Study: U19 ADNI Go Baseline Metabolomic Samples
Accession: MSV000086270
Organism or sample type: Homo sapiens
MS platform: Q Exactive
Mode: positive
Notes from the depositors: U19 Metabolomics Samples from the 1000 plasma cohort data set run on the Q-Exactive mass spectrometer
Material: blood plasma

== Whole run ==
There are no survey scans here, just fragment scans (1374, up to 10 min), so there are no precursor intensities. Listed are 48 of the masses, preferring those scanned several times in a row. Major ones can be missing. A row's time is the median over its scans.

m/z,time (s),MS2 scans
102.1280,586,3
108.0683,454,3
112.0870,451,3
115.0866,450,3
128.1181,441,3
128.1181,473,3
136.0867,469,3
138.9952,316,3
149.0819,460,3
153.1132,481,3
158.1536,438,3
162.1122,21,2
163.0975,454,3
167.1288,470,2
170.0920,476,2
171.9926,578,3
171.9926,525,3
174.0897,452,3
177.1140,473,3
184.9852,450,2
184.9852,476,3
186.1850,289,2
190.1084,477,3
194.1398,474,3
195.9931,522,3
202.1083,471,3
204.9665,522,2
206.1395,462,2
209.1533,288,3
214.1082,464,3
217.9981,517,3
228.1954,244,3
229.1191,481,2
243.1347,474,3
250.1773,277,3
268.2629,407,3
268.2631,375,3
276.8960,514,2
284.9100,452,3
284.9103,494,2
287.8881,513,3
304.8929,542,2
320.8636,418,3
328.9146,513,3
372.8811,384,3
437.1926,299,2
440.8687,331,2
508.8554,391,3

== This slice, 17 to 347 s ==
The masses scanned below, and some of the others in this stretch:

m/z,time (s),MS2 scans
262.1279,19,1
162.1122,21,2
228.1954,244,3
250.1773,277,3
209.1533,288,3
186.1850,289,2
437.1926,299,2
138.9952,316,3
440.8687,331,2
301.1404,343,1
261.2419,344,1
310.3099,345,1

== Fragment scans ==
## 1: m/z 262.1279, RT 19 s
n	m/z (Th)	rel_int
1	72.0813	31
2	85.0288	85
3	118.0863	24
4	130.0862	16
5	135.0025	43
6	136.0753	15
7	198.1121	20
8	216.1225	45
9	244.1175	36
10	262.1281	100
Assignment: [M+H]+ of CAR 4:1;O2, C11H19NO6 (rule-based lipid annotation).
Peaks: 262.1281 C11H20NO6+ precursor; 244.1175 C11H18NO5+; 216.1225 C10H18NO4+; 198.1121 C10H16NO3+; 136.0753 C8H10NO+; 130.0862 C6H12NO2+; 118.0863 C5H12NO2+; 85.0288 C4H5O2+; 72.0813 C4H10N+

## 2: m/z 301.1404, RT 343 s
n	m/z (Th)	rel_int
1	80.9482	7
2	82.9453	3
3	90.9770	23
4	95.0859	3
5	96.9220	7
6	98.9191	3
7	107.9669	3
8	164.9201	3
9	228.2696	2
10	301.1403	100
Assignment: Ion formula probably C16H22NaO4+. A better scan would help confirm this.

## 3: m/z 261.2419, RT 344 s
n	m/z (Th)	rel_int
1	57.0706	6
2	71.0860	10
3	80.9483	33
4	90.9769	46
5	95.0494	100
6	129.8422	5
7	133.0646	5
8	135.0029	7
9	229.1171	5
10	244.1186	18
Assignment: Ion formula probably C15H33O3+. A better scan would help confirm this.

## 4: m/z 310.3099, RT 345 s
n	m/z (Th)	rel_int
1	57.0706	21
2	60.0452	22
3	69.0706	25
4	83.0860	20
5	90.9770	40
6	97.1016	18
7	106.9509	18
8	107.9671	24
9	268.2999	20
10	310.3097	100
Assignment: Likely formula C20H39NO ([M+H]+, ion C20H40NO+).

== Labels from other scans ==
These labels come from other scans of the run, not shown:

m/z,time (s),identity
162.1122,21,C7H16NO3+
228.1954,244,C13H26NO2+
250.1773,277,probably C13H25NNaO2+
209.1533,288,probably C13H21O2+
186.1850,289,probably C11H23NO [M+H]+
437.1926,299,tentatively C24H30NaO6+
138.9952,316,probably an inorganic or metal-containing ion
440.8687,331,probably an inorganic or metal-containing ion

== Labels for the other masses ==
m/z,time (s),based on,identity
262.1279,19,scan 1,"CAR 4:1;O2, C11H19NO6 [M+H]+"
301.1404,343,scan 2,tentatively C16H22NaO4+
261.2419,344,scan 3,tentatively C15H33O3+
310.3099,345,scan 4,probably C20H39NO [M+H]+